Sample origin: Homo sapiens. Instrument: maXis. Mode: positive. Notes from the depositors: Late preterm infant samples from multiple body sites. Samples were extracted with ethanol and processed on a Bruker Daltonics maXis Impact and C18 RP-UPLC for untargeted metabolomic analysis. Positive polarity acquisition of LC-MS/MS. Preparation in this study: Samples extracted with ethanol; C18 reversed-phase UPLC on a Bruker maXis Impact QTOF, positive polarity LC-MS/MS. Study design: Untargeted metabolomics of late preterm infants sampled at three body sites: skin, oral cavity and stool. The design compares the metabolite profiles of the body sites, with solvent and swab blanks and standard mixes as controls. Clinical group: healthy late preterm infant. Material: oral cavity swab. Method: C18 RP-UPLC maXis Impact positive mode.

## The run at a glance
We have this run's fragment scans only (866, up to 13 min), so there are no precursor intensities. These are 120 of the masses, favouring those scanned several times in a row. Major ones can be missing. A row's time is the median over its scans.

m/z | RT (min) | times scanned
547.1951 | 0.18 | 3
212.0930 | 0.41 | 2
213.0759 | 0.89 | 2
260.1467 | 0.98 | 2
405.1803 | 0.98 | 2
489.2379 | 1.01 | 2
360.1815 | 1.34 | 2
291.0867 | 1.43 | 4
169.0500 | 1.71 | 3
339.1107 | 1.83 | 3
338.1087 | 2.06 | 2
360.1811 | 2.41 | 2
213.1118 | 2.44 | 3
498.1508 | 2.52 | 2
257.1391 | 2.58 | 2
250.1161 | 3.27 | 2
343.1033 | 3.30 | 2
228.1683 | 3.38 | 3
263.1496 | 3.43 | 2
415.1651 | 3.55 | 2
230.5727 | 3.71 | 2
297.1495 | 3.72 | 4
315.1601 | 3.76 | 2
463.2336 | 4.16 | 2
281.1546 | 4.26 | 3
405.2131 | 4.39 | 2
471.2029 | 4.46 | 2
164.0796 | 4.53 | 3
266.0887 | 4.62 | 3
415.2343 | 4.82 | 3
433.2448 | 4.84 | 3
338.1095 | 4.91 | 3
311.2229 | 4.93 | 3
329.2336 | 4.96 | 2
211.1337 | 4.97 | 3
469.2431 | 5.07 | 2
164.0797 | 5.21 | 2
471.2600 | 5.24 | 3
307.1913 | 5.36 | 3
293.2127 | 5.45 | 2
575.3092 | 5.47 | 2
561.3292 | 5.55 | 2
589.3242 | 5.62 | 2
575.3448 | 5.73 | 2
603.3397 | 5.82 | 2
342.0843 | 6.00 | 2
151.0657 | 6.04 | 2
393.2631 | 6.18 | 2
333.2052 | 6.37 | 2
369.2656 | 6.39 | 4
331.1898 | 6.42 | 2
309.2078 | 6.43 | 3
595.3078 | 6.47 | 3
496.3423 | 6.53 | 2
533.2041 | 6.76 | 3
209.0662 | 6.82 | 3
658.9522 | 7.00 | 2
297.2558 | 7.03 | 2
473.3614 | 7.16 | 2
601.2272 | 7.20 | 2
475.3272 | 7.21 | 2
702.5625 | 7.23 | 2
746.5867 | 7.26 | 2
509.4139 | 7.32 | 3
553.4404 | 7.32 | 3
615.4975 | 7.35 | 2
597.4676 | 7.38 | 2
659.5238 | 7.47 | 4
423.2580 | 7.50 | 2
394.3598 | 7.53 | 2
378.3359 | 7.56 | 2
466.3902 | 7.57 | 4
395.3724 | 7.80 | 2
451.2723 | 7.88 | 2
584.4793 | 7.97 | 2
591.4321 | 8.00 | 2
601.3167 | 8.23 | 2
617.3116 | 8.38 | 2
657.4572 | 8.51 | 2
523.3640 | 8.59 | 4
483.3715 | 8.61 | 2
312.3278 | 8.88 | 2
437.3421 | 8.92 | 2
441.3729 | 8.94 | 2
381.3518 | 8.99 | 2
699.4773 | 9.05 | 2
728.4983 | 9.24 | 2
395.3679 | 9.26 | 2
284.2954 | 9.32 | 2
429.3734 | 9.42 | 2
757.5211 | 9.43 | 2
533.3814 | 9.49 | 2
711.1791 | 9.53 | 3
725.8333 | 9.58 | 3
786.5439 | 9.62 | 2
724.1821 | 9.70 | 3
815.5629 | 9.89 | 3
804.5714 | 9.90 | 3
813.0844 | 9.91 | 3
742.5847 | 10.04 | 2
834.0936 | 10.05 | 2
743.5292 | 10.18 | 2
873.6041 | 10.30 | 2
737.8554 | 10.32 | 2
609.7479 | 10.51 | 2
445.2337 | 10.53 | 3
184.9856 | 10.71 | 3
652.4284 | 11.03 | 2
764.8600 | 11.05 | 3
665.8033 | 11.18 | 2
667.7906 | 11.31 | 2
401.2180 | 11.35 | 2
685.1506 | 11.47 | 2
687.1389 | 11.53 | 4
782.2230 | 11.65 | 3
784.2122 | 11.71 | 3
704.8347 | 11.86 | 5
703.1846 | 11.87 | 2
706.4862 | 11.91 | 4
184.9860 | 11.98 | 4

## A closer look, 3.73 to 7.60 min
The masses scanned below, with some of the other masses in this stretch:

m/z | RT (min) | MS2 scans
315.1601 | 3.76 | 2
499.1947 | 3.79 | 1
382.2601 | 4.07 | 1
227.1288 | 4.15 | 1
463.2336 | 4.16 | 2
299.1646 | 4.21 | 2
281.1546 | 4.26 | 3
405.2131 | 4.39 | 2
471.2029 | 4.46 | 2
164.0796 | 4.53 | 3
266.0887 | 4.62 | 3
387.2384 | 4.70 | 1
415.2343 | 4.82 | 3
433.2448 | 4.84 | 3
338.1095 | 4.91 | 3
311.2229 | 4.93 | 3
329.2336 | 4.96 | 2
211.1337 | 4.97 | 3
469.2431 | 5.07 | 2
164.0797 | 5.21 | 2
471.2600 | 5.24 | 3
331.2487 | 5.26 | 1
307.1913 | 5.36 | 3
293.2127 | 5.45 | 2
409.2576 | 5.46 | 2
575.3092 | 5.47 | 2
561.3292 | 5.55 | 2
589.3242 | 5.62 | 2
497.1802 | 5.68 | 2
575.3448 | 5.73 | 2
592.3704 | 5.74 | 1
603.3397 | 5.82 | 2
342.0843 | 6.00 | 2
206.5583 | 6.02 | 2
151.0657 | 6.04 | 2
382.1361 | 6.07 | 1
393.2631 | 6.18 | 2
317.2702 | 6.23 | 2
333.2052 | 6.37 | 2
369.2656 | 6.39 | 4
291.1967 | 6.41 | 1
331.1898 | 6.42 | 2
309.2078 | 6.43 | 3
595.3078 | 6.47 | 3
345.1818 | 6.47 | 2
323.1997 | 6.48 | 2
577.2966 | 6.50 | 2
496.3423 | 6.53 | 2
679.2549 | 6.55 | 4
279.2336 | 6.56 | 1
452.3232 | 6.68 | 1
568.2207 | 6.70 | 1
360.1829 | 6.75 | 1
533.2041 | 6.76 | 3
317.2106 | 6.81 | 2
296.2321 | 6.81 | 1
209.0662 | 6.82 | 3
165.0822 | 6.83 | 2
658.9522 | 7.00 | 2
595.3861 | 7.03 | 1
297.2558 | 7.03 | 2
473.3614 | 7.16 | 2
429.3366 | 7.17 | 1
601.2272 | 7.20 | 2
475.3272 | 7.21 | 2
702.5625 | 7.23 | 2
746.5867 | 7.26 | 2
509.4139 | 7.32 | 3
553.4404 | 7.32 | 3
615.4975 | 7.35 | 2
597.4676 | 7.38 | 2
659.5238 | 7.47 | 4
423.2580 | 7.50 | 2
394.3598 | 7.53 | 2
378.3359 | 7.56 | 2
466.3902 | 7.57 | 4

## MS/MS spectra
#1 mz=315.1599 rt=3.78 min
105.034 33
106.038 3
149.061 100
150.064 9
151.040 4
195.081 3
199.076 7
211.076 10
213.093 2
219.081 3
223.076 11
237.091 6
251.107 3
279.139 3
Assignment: C19H23O4+; most likely C19H22O4 as [M+H]+. No structure assigned.
Peaks:
- 105.034 C7H5O+
- 149.061 C9H9O2+
- 151.040 C8H7O3+
- 199.076 C13H11O2+
- 211.076 C14H11O2+
- 237.091 C16H13O2+

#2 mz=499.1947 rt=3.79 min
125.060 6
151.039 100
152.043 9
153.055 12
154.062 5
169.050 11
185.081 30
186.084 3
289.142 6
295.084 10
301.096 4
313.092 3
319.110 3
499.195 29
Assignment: C25H32NaO9+; most likely C25H32O9 as [M+Na]+. No structure assigned. Another ion of the same compound would help confirm this.
Peaks:
- 125.060 C7H9O2+
- 151.039 C8H7O3+
- 153.055 C8H9O3+
- 169.050 C8H9O4+
- 185.081 C9H13O4+
- 289.142 C15H22NaO4+
- 295.084 C14H15O7+
- 499.195 C25H32NaO9+ precursor

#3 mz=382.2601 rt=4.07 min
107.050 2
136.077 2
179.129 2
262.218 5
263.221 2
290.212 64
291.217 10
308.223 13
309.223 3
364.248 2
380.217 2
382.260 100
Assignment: C21H36NO5+; most likely C21H35NO5 as [M+H]+. No structure assigned.
Peaks:
- 262.218 C17H28NO+
- 290.212 C18H28NO2+ (loss of C3H8O3)
- 308.223 C18H30NO3+ (loss of C3H6O2)
- 382.260 C21H36NO5+ precursor

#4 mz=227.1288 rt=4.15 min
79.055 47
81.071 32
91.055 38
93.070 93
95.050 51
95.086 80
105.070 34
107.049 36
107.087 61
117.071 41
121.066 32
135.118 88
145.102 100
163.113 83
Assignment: Level 3: related to the [M+H]+ ion of Dihydroactinidiolide, CC1(C)CCCC2(C)OC(=O)C=C12, with +CH2O2 (+46.0055 Da). 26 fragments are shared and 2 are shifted. Ion C12H19O4+, neutral C12H18O4. Treat the relationship as a lead only.
Peaks:
- 79.055 C6H7+
- 81.071 C6H9+
- 91.055 C7H7+
- 93.070 C7H9+
- 95.050 C6H7O+
- 95.086 C7H11+
- 105.070 C8H9+
- 107.049 C7H7O+
- 107.087 C8H11+
- 117.071 C9H9+
- 121.066 C8H9O+
- 135.118 C10H15+ (loss of C2H4O4)
- 145.102 C11H13+
- 163.113 C11H15O+ (loss of CH2O2 + H2O)

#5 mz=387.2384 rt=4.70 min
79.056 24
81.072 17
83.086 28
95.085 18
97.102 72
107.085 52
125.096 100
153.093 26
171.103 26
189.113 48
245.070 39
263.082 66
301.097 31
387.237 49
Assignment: The ion is C20H35O7+.
Peaks:
- 79.056 C6H7+
- 83.086 C6H11+
- 95.085 C7H11+
- 97.102 C7H13+
- 107.085 C8H11+
- 125.096 C8H13O+
- 153.093 C9H13O2+
- 171.103 C9H15O3+
- 189.113 C9H17O4+
- 387.237 C20H35O7+ precursor

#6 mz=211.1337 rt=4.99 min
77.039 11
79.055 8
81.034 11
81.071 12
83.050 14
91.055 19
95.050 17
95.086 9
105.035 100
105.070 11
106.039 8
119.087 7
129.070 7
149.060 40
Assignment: The ion is C12H19O3+.
Peaks:
- 77.039 C6H5+
- 79.055 C6H7+
- 81.034 C5H5O+
- 81.071 C6H9+
- 83.050 C5H7O+
- 91.055 C7H7+
- 95.050 C6H7O+
- 95.086 C7H11+
- 105.035 C7H5O+
- 105.070 C8H9+
- 119.087 C9H11+ (loss of C3H8O3)
- 129.070 C10H9+
- 149.060 C9H9O2+

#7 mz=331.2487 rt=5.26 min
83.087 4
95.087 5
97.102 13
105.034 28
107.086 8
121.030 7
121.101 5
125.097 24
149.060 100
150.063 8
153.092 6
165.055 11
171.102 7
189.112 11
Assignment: C18H35O5+; most likely C18H34O5 as [M+H]+. No structure assigned.
Peaks:
- 95.087 C7H11+
- 97.102 C7H13+
- 105.034 C7H5O+
- 107.086 C8H11+
- 121.030 C7H5O2+
- 121.101 C9H13+
- 125.097 C8H13O+
- 149.060 C9H9O2+
- 153.092 C9H13O2+
- 171.102 C9H15O3+
- 189.112 C9H17O4+

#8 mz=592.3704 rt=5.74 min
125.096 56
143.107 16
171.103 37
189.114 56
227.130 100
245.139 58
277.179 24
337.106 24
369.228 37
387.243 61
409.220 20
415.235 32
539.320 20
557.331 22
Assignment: C29H54NO11+; most likely C29H50O11 as [M+NH4]+. No structure assigned.
Peaks:
- 125.096 C8H13O+
- 143.107 C8H15O2+
- 171.103 C9H15O3+
- 189.114 C9H17O4+
- 227.130 C12H19O4+
- 245.139 C12H21O5+
- 369.228 C20H33O6+
- 415.235 C21H35O8+
- 539.320 C29H47O9+ (loss of 2 H2O + NH3)
- 557.331 C29H49O10+ (loss of H2O + NH3)

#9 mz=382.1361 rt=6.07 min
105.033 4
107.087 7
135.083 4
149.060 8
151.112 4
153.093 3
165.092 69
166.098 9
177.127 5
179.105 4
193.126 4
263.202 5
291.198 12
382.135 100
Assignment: Ranked ion formulas (unconfirmed): C21H18F2N3O2+ 0.11.

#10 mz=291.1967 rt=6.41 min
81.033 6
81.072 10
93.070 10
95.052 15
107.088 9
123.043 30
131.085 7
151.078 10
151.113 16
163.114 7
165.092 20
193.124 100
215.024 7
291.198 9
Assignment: The ion is C18H27O3+.
Peaks:
- 81.033 C5H5O+
- 93.070 C7H9+
- 123.043 C7H7O2+
- 131.085 C10H11+
- 151.113 C10H15O+
- 165.092 C10H13O2+
- 193.124 C12H17O2+ (loss of C6H10O)
- 291.198 C18H27O3+ precursor

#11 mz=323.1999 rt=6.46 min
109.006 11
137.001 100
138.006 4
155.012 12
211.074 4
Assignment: Likely butyl 3-dibutoxyphosphorylpropanoate, CCCCOC(=O)CCP(=O)(OCCCC)OCCCC (C15H31O5P, [M+H]+). Class: Organic phosphonic acids and derivatives.
Peaks:
- 109.006 C2H6O3P+
- 137.001 C3H6O4P+
- 155.012 C3H8O5P+
Chance of each structure for C15H31O5P [M+H]+:
- butyl 3-dibutoxyphosphorylpropanoate, CCCCOC(=O)CCP(=O)(OCCCC)OCCCC (0.72)
- not listed (0.28)

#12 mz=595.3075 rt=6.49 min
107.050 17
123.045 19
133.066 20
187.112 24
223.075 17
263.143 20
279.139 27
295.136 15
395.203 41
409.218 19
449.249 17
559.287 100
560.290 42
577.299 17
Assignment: C38H43O6+; most likely C38H42O6 as [M+H]+. No structure assigned.
Peaks:
- 107.050 C7H7O+
- 123.045 C7H7O2+
- 133.066 C9H9O+
- 187.112 C13H15O+
- 223.075 C15H11O2+
- 263.143 C19H19O+
- 279.139 C19H19O2+
- 295.136 C19H19O3+
- 395.203 C28H27O2+
- 409.218 C29H29O2+
- 449.249 C32H33O2+
- 559.287 C38H39O4+ (loss of 2 H2O)
- 577.299 C38H41O5+ (loss of H2O)

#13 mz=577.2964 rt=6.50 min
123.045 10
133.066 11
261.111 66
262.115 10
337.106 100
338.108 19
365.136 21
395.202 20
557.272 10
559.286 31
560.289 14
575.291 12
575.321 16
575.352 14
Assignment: Comes out with scan 12, and together they fit one molecule, C38H42O6, as [M+H]+ there and [M+H-H2O]+ here. The ion is then C38H41O5+.

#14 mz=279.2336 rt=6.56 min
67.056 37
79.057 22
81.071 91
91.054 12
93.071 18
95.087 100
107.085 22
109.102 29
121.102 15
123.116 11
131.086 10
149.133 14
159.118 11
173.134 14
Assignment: Probably FA 18:3, C18H30O2, as [M+H]+.
Peaks:
- 81.071 C6H9+
- 91.054 C7H7+
- 93.071 C7H9+
- 95.087 C7H11+
- 107.085 C8H11+
- 109.102 C8H13+
- 121.102 C9H13+
- 131.086 C10H11+
- 149.133 C11H17+

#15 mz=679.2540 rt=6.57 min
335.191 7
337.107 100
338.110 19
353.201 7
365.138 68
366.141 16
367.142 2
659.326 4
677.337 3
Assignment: Best ion formula, uncertain: C38H40NaO10+. Another ion of the same compound would help confirm this.

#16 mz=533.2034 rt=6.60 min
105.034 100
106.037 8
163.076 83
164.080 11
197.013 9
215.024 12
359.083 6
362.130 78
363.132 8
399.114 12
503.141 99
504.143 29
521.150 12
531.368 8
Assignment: Best ion formula, uncertain: C26H26FN8O4+. This spectrum alone may not be enough to confirm it.
Chance of each structure for C26H25FN8O4 [M+H]+:
- C#CCN(Cc1cc2c(=O)[nH]c(C)nc2cc1C)c1ccc(C(=O)NC(CCc2nn[nH]n2)C(=O)O)c(F)c1 (0.50)
- not listed (0.50)

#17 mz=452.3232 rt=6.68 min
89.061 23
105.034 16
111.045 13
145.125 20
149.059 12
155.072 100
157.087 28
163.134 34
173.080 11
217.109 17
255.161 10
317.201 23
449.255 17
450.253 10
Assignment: [M+NH4]+ of C22H42O8; best candidate, uncertain: Bis[2-(2-butoxyethoxy)ethyl] hexandioate, CCCCOCCOCCOC(=O)CCCCC(=O)OCCOCCOCCCC.
Peaks:
- 89.061 C4H9O2+
- 105.034 C7H5O+
- 111.045 C6H7O2+
- 149.059 C9H9O2+
- 155.072 C8H11O3+
- 157.087 C8H13O3+
- 163.134 C8H19O3+
- 217.109 C10H17O5+
Chance of each structure for C22H42O8 [M+NH4]+:
- Bis[2-(2-butoxyethoxy)ethyl] hexandioate, CCCCOCCOCCOC(=O)CCCCC(=O)OCCOCCOCCCC (0.66)
- bis[2-[2-(2-methylpropoxy)ethoxy]ethyl] hexanedioate, CC(C)COCCOCCOC(=O)CCCCC(=O)OCCOCCOCC(C)C (0.05)
- not listed (0.29)

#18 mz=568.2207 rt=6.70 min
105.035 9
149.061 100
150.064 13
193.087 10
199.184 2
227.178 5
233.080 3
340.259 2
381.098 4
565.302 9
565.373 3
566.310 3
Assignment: C30H34NO10+; most likely C30H30O10 as [M+NH4]+. No structure assigned. A better scan would help confirm this.
Peaks:
- 105.035 C7H5O+
- 149.061 C9H9O2+
- 193.087 C11H13O3+
- 381.098 C21H17O7+
Chance of each structure for C30H30O10 [M+NH4]+:
- O=C(OCCOCCOC(=O)c1ccccc1C(=O)OCCOCCOC(=O)c1ccccc1)c1ccccc1 (in silico) (0.17)
- not listed (0.83)

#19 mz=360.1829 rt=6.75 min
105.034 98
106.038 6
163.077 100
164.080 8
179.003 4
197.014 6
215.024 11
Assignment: [M+NH4]+ of C20H22O5; best candidate, uncertain: Di(propylene glycol) dibenzoate, CC(COCC(C)OC(=O)c1ccccc1)OC(=O)c1ccccc1. Class: Benzene and substituted derivatives.
Peaks:
- 105.034 C7H5O+
- 163.077 C10H11O2+
Chance of each structure for C20H22O5 [M+NH4]+:
- Di(propylene glycol) dibenzoate, CC(COCC(C)OC(=O)c1ccccc1)OC(=O)c1ccccc1 (0.62)
- 2-(2-benzoyloxypropoxy)propyl benzoate, CC(COC(=O)c1ccccc1)OCC(C)OC(=O)c1ccccc1 (0.14)
- 2-(1-benzoyloxypropan-2-yloxy)propyl benzoate, CC(COC(=O)c1ccccc1)OC(C)COC(=O)c1ccccc1 (0.06)
- 3-(3-benzoyloxypropoxy)propyl benzoate, O=C(OCCCOCCCOC(=O)c1ccccc1)c1ccccc1 (0.04)
- not listed (0.14)

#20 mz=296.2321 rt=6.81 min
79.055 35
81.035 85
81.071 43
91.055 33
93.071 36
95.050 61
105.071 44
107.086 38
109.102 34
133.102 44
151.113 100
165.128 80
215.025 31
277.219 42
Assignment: A weak lead: FA 18:3;O, C18H30O3, [M+H]+. The selected precursor is its M+1 isotope peak.

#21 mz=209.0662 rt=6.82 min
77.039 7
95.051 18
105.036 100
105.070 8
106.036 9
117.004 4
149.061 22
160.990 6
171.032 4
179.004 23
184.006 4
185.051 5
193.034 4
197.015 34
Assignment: Possibly a dimer of the ion at 105.036.

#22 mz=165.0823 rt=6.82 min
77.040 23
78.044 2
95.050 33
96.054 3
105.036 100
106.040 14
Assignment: Unassigned.

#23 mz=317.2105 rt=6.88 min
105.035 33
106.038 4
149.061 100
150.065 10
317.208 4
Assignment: Best ion formula, uncertain: C18H30NaO3+. Another ion of the same compound would help confirm this.
Peaks:
- 105.035 C7H5O+
- 149.061 C9H9O2+
- 317.208 C18H30NaO3+ precursor

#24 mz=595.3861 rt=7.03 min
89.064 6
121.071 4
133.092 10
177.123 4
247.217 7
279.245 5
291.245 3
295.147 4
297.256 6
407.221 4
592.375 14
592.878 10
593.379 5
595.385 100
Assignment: Best ion formula, uncertain: C31H56NaO9+. A better scan would help confirm this.

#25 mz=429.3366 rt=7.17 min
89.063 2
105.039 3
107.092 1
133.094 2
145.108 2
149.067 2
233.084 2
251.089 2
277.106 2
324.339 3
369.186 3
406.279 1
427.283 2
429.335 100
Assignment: Best ion formula, uncertain: C28H45O3+.

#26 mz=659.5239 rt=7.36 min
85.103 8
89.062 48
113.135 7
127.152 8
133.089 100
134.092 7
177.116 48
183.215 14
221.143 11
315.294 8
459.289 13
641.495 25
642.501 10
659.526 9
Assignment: Best ion formula, uncertain: C39H72NaO6+. This spectrum alone may not be enough to confirm it. Some main peaks are unassigned, so the spectrum may be mixed.

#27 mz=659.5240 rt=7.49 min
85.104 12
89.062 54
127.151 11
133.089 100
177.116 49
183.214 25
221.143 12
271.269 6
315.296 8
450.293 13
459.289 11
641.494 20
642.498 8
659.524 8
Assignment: Best ion formula, uncertain: C39H72NaO6+. This spectrum alone may not be enough to confirm it. Some main peaks are unassigned, so the spectrum may be mixed.

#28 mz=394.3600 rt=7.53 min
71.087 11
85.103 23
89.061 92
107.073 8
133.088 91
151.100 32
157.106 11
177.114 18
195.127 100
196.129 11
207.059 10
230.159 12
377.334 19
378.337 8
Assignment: Mass differences fit NH3 to 377.334.

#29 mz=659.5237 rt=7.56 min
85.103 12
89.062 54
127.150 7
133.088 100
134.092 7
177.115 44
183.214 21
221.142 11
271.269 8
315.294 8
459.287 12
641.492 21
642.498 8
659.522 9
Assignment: Best ion formula, uncertain: C39H72NaO6+. This spectrum alone may not be enough to confirm it. Some main peaks are unassigned, so the spectrum may be mixed.

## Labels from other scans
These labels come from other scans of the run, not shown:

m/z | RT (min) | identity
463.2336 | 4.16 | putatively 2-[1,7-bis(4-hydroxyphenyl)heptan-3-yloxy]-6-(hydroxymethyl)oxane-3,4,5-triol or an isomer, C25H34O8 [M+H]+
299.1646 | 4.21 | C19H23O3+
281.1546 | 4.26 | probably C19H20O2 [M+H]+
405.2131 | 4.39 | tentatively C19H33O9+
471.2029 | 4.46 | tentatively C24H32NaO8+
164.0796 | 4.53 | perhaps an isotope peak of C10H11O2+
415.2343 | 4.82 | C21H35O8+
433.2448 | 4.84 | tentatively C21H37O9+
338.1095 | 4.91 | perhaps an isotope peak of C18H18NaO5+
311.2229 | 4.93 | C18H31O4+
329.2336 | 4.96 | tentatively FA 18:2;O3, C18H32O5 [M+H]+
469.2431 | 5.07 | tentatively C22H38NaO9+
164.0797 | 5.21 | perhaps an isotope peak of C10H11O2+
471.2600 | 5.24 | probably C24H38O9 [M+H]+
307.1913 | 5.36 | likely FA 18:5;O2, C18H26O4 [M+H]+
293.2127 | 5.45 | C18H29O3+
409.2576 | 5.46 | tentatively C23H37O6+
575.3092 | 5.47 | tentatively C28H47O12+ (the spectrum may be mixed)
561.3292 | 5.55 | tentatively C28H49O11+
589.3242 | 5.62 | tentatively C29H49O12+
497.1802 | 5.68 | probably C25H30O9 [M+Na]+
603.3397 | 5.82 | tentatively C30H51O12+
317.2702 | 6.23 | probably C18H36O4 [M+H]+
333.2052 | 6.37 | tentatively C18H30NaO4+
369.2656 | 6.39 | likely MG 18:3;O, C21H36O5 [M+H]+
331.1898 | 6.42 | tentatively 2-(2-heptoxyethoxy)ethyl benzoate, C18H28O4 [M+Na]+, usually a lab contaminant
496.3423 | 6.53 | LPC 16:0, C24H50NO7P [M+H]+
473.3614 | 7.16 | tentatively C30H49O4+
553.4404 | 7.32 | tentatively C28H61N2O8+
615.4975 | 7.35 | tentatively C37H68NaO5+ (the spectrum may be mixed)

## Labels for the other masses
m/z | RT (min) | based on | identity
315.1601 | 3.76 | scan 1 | probably C19H22O4 [M+H]+
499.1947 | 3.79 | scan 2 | probably C25H32O9 [M+Na]+
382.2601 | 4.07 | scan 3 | probably C21H35NO5 [M+H]+
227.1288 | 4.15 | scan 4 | probably C12H18O4 [M+H]+
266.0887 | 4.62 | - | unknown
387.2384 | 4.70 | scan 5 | C20H35O7+
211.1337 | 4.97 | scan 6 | C12H19O3+
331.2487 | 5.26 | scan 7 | probably C18H34O5 [M+H]+
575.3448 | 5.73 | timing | probably [M+H]+ of the molecule that gives 592.3704 (C29H50O11)
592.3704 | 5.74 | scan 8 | probably C29H50O11 [M+NH4]+
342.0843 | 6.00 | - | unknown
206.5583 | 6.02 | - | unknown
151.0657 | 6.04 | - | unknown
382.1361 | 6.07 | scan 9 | unknown
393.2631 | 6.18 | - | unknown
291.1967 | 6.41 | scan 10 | C18H27O3+
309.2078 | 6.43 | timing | probably [M+H]+ of the molecule that gives 331.1898 (tentatively 2-(2-heptoxyethoxy)ethyl benzoate), usually a lab contaminant
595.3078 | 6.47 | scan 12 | probably C38H42O6 [M+H]+
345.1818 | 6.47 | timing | probably [M+Na]+ of the molecule that gives 323.1997 (likely butyl 3-dibutoxyphosphorylpropanoate), usually a lab contaminant
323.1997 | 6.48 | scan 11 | likely butyl 3-dibutoxyphosphorylpropanoate, C15H31O5P [M+H]+, usually a lab contaminant
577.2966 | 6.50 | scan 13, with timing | probably [M+H-H2O]+ of the molecule that gives 595.3078 (C38H42O6)
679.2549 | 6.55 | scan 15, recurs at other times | tentatively C38H40NaO10+ (perhaps background, or a peak's tail)
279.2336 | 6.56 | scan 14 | likely FA 18:3, C18H30O2 [M+H]+
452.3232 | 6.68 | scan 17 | tentatively Bis[2-(2-butoxyethoxy)ethyl] hexandioate, C22H42O8 [M+NH4]+, usually a lab contaminant
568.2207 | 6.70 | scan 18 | probably C30H30O10 [M+NH4]+
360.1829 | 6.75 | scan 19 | tentatively Di(propylene glycol) dibenzoate, C20H22O5 [M+NH4]+, usually a lab contaminant
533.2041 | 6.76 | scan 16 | tentatively C26H26FN8O4+
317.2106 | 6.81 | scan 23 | tentatively C18H30NaO3+
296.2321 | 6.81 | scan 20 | perhaps an isotope peak of C18H31O3+
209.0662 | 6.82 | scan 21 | unknown
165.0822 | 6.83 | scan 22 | unknown
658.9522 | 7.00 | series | likely an ethoxylated polymer, one of a series 44.026 Da apart in neutral mass
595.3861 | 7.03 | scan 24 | tentatively C31H56NaO9+
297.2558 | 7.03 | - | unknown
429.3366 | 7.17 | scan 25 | tentatively C28H45O3+
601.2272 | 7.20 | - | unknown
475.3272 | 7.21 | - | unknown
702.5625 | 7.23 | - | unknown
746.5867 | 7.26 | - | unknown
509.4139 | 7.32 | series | likely an ethoxylated polymer, one of a series 44.026 Da apart in neutral mass
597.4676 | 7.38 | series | likely an ethoxylated polymer, one of a series 44.026 Da apart in neutral mass
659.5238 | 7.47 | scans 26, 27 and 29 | tentatively C39H72NaO6+ (the spectrum may be mixed)
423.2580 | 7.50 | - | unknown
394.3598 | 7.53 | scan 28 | unknown
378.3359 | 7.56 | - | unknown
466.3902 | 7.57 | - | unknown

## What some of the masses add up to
- At 5.74 min, 2 masses probably come from one molecule, C29H50O11: 592.3704 [M+NH4]+ and 575.3448 [M+H]+.
- At 6.42 min, 2 masses probably come from one molecule, tentatively 2-(2-heptoxyethoxy)ethyl benzoate (C18H28O4), usually a lab contaminant: 331.1898 [M+Na]+ and 309.2078 [M+H]+.
- At 6.47 min, 2 masses probably come from one molecule, C38H42O6: 595.3078 [M+H]+ and 577.2966 [M+H-H2O]+.
- At 6.48 min, 2 masses probably come from one molecule, likely butyl 3-dibutoxyphosphorylpropanoate (C15H31O5P), usually a lab contaminant: 323.1997 [M+H]+ and 345.1818 [M+Na]+.